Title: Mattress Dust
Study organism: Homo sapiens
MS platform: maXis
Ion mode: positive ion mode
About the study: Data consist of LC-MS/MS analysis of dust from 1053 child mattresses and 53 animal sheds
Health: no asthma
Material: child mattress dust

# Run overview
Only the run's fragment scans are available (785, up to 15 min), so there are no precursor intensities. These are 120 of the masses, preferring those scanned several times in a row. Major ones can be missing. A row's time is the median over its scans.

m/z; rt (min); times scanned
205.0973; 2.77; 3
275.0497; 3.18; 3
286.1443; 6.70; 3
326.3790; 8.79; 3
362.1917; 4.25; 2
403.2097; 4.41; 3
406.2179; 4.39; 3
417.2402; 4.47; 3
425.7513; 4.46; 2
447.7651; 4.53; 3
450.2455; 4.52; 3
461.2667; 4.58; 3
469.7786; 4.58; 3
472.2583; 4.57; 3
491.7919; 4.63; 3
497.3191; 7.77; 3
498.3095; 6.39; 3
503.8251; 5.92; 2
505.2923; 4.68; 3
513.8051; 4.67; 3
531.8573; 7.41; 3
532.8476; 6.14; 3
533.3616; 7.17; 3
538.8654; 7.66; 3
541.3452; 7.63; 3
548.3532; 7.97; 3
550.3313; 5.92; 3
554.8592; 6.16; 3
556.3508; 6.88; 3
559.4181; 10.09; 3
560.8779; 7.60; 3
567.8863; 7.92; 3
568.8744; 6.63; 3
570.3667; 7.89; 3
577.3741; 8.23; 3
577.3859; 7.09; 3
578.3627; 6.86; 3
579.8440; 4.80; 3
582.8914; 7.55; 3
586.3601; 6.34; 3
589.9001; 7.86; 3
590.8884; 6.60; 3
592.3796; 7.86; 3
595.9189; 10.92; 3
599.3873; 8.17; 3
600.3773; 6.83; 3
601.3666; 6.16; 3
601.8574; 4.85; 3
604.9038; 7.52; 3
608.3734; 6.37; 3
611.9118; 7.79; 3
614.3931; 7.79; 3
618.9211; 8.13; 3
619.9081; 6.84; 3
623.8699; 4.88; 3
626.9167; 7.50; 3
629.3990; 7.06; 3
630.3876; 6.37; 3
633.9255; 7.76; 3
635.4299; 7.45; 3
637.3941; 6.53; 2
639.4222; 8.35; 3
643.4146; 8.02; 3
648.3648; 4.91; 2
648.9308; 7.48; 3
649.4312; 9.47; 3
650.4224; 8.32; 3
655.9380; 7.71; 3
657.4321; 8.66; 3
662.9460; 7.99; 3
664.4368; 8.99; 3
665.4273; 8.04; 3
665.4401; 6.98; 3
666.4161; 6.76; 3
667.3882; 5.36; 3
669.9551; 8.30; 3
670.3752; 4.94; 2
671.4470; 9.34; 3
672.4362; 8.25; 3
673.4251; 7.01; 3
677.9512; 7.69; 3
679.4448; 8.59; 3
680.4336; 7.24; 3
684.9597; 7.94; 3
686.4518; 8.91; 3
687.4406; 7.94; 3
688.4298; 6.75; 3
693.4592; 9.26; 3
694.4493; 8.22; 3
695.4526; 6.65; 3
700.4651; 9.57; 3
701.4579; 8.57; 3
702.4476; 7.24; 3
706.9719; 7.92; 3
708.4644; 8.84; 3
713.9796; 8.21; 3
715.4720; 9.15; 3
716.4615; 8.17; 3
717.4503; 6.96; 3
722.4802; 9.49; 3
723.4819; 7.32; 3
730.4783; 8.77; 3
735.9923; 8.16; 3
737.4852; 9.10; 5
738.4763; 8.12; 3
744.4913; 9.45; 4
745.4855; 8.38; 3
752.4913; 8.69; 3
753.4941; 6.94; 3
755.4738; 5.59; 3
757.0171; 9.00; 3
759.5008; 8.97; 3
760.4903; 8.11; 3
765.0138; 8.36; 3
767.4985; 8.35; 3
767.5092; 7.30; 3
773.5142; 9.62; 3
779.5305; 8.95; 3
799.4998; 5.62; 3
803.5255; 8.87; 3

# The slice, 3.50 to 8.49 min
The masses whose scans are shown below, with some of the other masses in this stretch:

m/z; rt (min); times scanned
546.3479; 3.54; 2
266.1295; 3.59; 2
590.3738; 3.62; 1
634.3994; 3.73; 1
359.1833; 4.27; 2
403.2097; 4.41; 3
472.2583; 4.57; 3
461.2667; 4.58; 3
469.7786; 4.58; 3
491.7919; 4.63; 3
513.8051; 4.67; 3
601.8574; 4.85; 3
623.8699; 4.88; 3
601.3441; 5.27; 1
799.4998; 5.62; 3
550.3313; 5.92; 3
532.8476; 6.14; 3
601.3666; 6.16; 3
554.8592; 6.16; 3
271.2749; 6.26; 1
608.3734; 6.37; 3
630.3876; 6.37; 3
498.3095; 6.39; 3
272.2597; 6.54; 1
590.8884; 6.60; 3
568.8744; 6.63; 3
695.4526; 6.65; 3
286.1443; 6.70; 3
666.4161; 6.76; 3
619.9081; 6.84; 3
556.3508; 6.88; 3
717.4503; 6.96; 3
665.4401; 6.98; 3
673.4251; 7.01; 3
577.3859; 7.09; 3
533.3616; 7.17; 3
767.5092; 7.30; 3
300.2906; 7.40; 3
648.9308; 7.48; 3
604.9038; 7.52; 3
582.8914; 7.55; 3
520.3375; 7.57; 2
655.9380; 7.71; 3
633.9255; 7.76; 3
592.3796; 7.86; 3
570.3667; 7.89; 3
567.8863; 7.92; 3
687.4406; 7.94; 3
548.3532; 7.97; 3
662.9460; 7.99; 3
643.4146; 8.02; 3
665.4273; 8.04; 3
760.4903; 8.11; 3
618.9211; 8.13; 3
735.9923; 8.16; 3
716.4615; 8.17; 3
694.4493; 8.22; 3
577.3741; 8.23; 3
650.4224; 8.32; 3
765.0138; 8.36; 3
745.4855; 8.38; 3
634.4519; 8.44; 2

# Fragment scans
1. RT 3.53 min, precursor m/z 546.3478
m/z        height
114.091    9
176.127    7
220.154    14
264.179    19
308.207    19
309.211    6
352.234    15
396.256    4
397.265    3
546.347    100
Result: C24H52NO12+; most likely C24H51NO12 as [M+H]+. No structure assigned.
Peaks: 114.091: C6H12NO+; 176.127: C8H18NO3+; 220.154: C10H22NO4+; 264.179: C12H26NO5+; 308.207: C14H30NO6+; 352.234: C16H34NO7+; 396.256: C18H38NO8+; 546.347: C24H52NO12+ precursor
Candidates for C24H51NO12 [M+H]+, with the chance of each: OCCOCCOCCOCCOCCOCCNCCOCCOCCOCCOCCOCCO (10%); OCCOCCOCCOCCNCCOCCOCCOCCOCCOCCOCCOCCO (8%); OCCOCCOCCOCCOCCNCCOCCOCCOCCOCCOCCOCCO (5%); other (77%)

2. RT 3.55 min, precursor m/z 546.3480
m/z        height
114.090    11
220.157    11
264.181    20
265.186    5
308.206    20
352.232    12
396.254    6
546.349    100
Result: C24H52NO12+; most likely C24H51NO12 as [M+H]+. No structure assigned.
Peaks: 114.090: C6H12NO+; 220.157: C10H22NO4+; 264.181: C12H26NO5+; 308.206: C14H30NO6+; 352.232: C16H34NO7+; 546.349: C24H52NO12+ precursor
Candidates for C24H51NO12 [M+H]+, with the chance of each: OCCOCCOCCOCCOCCOCCNCCOCCOCCOCCOCCOCCO (10%); OCCOCCOCCOCCNCCOCCOCCOCCOCCOCCOCCOCCO (8%); OCCOCCOCCOCCOCCNCCOCCOCCOCCOCCOCCOCCO (5%); other (77%)

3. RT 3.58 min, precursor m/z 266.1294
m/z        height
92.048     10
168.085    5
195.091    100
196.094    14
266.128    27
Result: C16H16N3O+; most likely C16H15N3O as [M+H]+. No structure assigned.
Peaks: 92.048: C6H6N+; 195.091: C13H11N2+; 266.128: C16H16N3O+ precursor

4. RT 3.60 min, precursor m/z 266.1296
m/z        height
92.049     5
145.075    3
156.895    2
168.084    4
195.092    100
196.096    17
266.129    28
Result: C16H16N3O+; most likely C16H15N3O as [M+H]+. No structure assigned.
Peaks: 92.049: C6H6N+; 195.092: C13H11N2+; 266.129: C16H16N3O+ precursor

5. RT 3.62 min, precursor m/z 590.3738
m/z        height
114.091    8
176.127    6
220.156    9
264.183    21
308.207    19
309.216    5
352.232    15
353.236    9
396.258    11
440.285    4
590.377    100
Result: Ion formula probably C26H56NO13+.
Peaks: 114.091: C6H12NO+; 176.127: C8H18NO3+; 220.156: C10H22NO4+; 264.183: C12H26NO5+; 308.207: C14H30NO6+; 352.232: C16H34NO7+; 396.258: C18H38NO8+; 440.285: C20H42NO9+; 590.377: C26H56NO13+ precursor
Candidates for C26H55NO13 [M+H]+, with the chance of each: OCCOCCOCCOCCOCCOCCNCCOCCOCCOCCOCCOCCOCCO (6%); NCCOCCOCCOCCOCCOCCOCCOCCOCCOCCOCCOCCOCCO (5%); other (89%)

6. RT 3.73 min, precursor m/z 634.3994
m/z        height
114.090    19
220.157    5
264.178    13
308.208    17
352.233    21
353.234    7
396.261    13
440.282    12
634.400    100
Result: Ion formula probably C28H60NO14+.
Peaks: 114.090: C6H12NO+; 220.157: C10H22NO4+; 264.178: C12H26NO5+; 308.208: C14H30NO6+; 352.233: C16H34NO7+; 396.261: C18H38NO8+; 440.282: C20H42NO9+; 634.400: C28H60NO14+ precursor
Candidates for C28H59NO14 [M+H]+, with the chance of each: NCCOCCOCCOCCOCCOCCOCCOCCOCCOCCOCCOCCOCCOCCO (6%); OCCOCCOCCOCCOCCOCCOCCNCCOCCOCCOCCOCCOCCOCCO (6%); OCCOCCOCCOCCOCCOCCNCCOCCOCCOCCOCCOCCOCCOCCO (5%); other (83%)

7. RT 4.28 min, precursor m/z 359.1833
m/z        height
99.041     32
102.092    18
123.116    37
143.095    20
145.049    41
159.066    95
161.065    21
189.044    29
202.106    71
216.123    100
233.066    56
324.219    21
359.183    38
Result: No confident formula. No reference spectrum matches.

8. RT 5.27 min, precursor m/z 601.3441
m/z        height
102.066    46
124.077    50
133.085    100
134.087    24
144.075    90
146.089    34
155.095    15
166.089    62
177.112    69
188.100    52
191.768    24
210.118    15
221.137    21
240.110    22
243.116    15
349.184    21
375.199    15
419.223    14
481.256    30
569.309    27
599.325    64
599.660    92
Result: By mass alone: 144.075 C5H10N3O2+, 124.077 C7H10NO+. No confident formula. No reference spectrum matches.

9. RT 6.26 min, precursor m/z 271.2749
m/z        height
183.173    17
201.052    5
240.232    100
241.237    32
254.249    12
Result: C16H35N2O+; most likely C16H34N2O as [M+H]+. No structure assigned.
Peaks: 183.173: C12H23O+; 240.232: C15H30NO+; 254.249: C16H32NO+

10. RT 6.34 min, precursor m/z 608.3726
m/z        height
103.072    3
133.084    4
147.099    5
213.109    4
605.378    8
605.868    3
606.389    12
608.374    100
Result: Ion formula probably C26H59NO12P+. Another ion of the same compound would help confirm this.

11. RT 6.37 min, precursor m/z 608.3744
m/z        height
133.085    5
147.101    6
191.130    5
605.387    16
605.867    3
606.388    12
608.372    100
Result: Ion formula probably C26H59NO12P+. Another ion of the same compound would help confirm this.

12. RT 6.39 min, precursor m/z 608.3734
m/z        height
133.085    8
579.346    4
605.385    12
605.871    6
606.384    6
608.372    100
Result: Ion formula probably C26H59NO12P+. Another ion of the same compound would help confirm this.

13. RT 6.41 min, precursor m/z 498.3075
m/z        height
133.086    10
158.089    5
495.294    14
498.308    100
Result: Ion formula probably C24H45NNaO8+. Another ion of the same compound would help confirm this.

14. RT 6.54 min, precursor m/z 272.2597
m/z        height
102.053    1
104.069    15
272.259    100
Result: Ion formula C16H34NO2+; adduct and structure open.
Peaks: 102.053: C4H8NO2+; 104.069: C4H10NO2+; 272.259: C16H34NO2+ precursor

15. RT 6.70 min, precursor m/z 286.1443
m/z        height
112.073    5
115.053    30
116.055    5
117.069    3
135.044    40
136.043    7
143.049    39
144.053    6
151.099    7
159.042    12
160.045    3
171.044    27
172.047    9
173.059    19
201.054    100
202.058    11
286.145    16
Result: Piperine, C17H19NO3, [M+H]+, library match (level 2). SMILES O=C(C=CC=Cc1ccc2c(c1)OCO2)N1CCCCC1. (Alkaloids and derivatives).
Peaks: 115.053: C9H7+; 117.069: C9H9+; 135.044: C8H7O2+; 143.049: C10H7O+; 159.042: C10H7O2+; 171.044: C11H7O2+; 173.059: C11H9O2+ from *C=CC=Cc1ccc2c(c1)OCO2; 201.054: C12H9O3+ from *C(=O)C=CC=Cc1ccc2c(c1)OCO2; 286.145: C17H20NO3+ precursor

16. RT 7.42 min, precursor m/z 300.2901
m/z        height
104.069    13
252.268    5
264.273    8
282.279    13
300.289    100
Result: C18H38NO2+; most likely C18H37NO2 as [M+H]+. No structure assigned.
Peaks: 104.069: C4H10NO2+; 252.268: C17H34N+; 282.279: C18H36NO+; 300.289: C18H38NO2+ precursor

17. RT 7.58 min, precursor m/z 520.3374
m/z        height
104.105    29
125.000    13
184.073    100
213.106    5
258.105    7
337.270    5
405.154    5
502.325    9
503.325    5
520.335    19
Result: A weak lead: LPC 18:2, C26H50NO7P, [M+H]+.
Peaks: 125.000: C2H6O4P+; 184.073: C5H15NO4P+; 337.270: C21H37O3+; 502.325: C26H49NO6P+; 520.335: C26H51NO7P+ precursor

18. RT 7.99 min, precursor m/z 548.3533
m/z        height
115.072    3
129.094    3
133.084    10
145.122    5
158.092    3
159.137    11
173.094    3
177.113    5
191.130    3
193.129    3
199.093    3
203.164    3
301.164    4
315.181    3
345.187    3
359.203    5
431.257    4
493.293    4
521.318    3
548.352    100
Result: Ion formula probably C24H55NO10P+. Another ion of the same compound would help confirm this.
Peaks: 145.122: C8H17O2+; 159.137: C9H19O2+; 203.164: C11H23O3+; 301.164: C15H25O6+; 431.257: C22H40O6P+; 548.352: C24H55NO10P+ precursor

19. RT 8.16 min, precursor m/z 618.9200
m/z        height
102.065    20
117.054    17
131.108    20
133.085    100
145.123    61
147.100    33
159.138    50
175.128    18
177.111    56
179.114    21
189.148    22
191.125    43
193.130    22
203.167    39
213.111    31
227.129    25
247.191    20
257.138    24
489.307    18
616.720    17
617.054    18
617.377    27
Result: By mass alone: 131.108 C7H15O2+, 117.054 C5H9O3+. No confident formula. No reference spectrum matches.

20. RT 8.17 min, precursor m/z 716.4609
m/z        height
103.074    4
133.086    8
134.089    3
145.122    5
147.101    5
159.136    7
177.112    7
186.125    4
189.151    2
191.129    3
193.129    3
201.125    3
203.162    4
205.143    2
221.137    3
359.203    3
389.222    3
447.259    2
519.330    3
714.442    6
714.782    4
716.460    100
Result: Ion formula probably C34H70NO12S+.
Peaks: 103.074: C5H11O2+; 145.122: C8H17O2+; 191.129: C9H19O4+; 201.125: C14H17O+; 203.162: C11H23O3+; 205.143: C10H21O4+; 716.460: C34H70NO12S+ precursor

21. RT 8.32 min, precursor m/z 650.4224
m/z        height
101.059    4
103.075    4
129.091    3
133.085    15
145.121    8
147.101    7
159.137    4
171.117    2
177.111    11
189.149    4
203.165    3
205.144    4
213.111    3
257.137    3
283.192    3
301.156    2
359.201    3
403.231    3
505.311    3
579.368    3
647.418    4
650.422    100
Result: Ranked ion formulas (unconfirmed): C36H60NO9+, score 0.09; C43H56NO4+, score 0.09. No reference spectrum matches.

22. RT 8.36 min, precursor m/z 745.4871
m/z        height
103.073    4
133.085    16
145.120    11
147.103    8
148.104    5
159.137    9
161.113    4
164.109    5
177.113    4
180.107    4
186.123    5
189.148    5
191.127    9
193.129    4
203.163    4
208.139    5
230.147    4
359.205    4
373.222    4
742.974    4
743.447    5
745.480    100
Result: No confident formula. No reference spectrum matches.

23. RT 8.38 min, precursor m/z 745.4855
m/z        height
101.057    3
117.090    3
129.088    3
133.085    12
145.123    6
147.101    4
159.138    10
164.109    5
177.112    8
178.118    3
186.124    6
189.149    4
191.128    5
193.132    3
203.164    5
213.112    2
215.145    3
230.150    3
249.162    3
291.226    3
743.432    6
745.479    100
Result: No confident formula. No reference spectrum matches.

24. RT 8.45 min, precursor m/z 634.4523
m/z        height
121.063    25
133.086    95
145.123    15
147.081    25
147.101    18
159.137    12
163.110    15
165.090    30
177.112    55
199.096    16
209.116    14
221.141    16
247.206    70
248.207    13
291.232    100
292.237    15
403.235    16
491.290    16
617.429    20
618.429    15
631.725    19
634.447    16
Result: Tentatively Nonoxynol-9, CCCCCCCCCc1ccc(OCCOCCOCCOCCOCCOCCOCCOCCOCCO)cc1 (C33H60O10, [M+NH4]+). Likely class: Phenol ethers.
Peaks: 121.063: C8H9O+; 145.123: C8H17O2+; 147.081: C10H11O+; 159.137: C9H19O2+; 163.110: C11H15O+; 165.090: C10H13O2+; 199.096: C10H15O4+; 209.116: C12H17O3+; 247.206: C17H27O+; 291.232: C19H31O2+; 403.235: C20H35O8+; 491.290: C24H43O10+; 617.429: C33H61O10+; 634.447: C33H64NO10+ precursor
Candidates for C33H60O10 [M+NH4]+, with the chance of each: Nonoxynol-9, CCCCCCCCCc1ccc(OCCOCCOCCOCCOCCOCCOCCOCCOCCO)cc1 (51%); CCC(C)CCC(CC)c1ccc(OCCOCCOCCOCCOCCOCCOCCOCCOCCO)cc1 (7%); CCC(C)CC(C)(CC)c1ccc(OCCOCCOCCOCCOCCOCCOCCOCCOCCO)cc1 (6%); CCCCCCC(C)(C)c1ccc(OCCOCCOCCOCCOCCOCCOCCOCCOCCO)cc1 (5%); other (31%)

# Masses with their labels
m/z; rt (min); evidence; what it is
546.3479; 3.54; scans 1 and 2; probably C24H51NO12 [M+H]+
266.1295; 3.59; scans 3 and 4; probably C16H15N3O [M+H]+
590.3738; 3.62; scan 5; tentatively C26H56NO13+
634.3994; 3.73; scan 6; tentatively C28H60NO14+
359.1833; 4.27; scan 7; unlabelled
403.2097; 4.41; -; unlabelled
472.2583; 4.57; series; likely a PEG-type polymer or detergent, one of a series with steps of C2H4O
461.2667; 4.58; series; likely a PEG-type polymer or detergent, one of a series with steps of C2H4O
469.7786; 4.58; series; likely a PEG-type polymer or detergent, one of a series with steps of C2H4O
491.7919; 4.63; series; likely a PEG-type polymer or detergent, one of a series with steps of C2H4O
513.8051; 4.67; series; likely a PEG-type polymer or detergent, one of a series with steps of C2H4O
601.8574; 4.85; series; likely a PEG-type polymer or detergent, one of a series with steps of C2H4O
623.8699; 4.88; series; likely a PEG-type polymer or detergent, one of a series with steps of C2H4O
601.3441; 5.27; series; likely a PEG-type polymer or detergent, one of a series with steps of C2H4O
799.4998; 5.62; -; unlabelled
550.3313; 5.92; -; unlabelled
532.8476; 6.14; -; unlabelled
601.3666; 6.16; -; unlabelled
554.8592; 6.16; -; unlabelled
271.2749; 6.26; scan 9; probably C16H34N2O [M+H]+
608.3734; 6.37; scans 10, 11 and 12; tentatively C26H59NO12P+
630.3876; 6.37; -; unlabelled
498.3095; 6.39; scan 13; tentatively C24H45NNaO8+
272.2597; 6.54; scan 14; C16H34NO2+
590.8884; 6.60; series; likely a PEG-type polymer or detergent, one of a series with steps of C2H4O
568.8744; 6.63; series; likely a PEG-type polymer or detergent, one of a series with steps of C2H4O
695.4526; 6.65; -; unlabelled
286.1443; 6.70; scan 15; putatively Piperine, C17H19NO3 [M+H]+
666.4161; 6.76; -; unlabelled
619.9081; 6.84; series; likely a PEG-type polymer or detergent, one of a series with steps of C2H4O
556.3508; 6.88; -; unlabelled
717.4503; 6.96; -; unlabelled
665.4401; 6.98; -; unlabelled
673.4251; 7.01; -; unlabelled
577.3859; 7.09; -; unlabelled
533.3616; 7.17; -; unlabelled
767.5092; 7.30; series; likely a PEG-type polymer or detergent, one of a series with steps of C2H4O
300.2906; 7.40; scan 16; probably C18H37NO2 [M+H]+
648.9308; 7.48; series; likely a PEG-type polymer or detergent, one of a series with steps of C2H4O
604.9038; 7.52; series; likely a PEG-type polymer or detergent, one of a series with steps of C2H4O
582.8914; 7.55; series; likely a PEG-type polymer or detergent, one of a series with steps of C2H4O
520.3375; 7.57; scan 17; tentatively LPC 18:2, C26H50NO7P [M+H]+
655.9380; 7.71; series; likely a PEG-type polymer or detergent, one of a series with steps of C2H4O
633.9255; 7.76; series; likely a PEG-type polymer or detergent, one of a series with steps of C2H4O
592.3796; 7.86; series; likely a PEG-type polymer or detergent, one of a series with steps of C2H4O
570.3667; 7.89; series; likely a PEG-type polymer or detergent, one of a series with steps of C2H4O
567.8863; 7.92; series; likely a PEG-type polymer or detergent, one of a series with steps of C2H4O
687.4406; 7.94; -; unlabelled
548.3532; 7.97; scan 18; tentatively C24H55NO10P+, in a PEG-type series, so probably a contaminant
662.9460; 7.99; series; likely a PEG-type polymer or detergent, one of a series with steps of C2H4O
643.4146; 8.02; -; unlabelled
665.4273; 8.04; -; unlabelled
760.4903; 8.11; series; likely a PEG-type polymer or detergent, one of a series with steps of C2H4O
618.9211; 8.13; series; likely a PEG-type polymer or detergent, one of a series with steps of C2H4O
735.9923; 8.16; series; likely a PEG-type polymer or detergent, one of a series with steps of C2H4O
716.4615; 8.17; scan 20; tentatively C34H70NO12S+, in a PEG-type series, so probably a contaminant
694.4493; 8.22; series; likely a PEG-type polymer or detergent, one of a series with steps of C2H4O
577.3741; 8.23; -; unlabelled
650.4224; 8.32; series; likely a PEG-type polymer or detergent, one of a series with steps of C2H4O
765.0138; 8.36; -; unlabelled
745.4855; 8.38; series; likely a PEG-type polymer or detergent, one of a series with steps of C2H4O
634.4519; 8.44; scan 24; tentatively Nonoxynol-9, C33H60O10 [M+NH4]+, usually a lab contaminant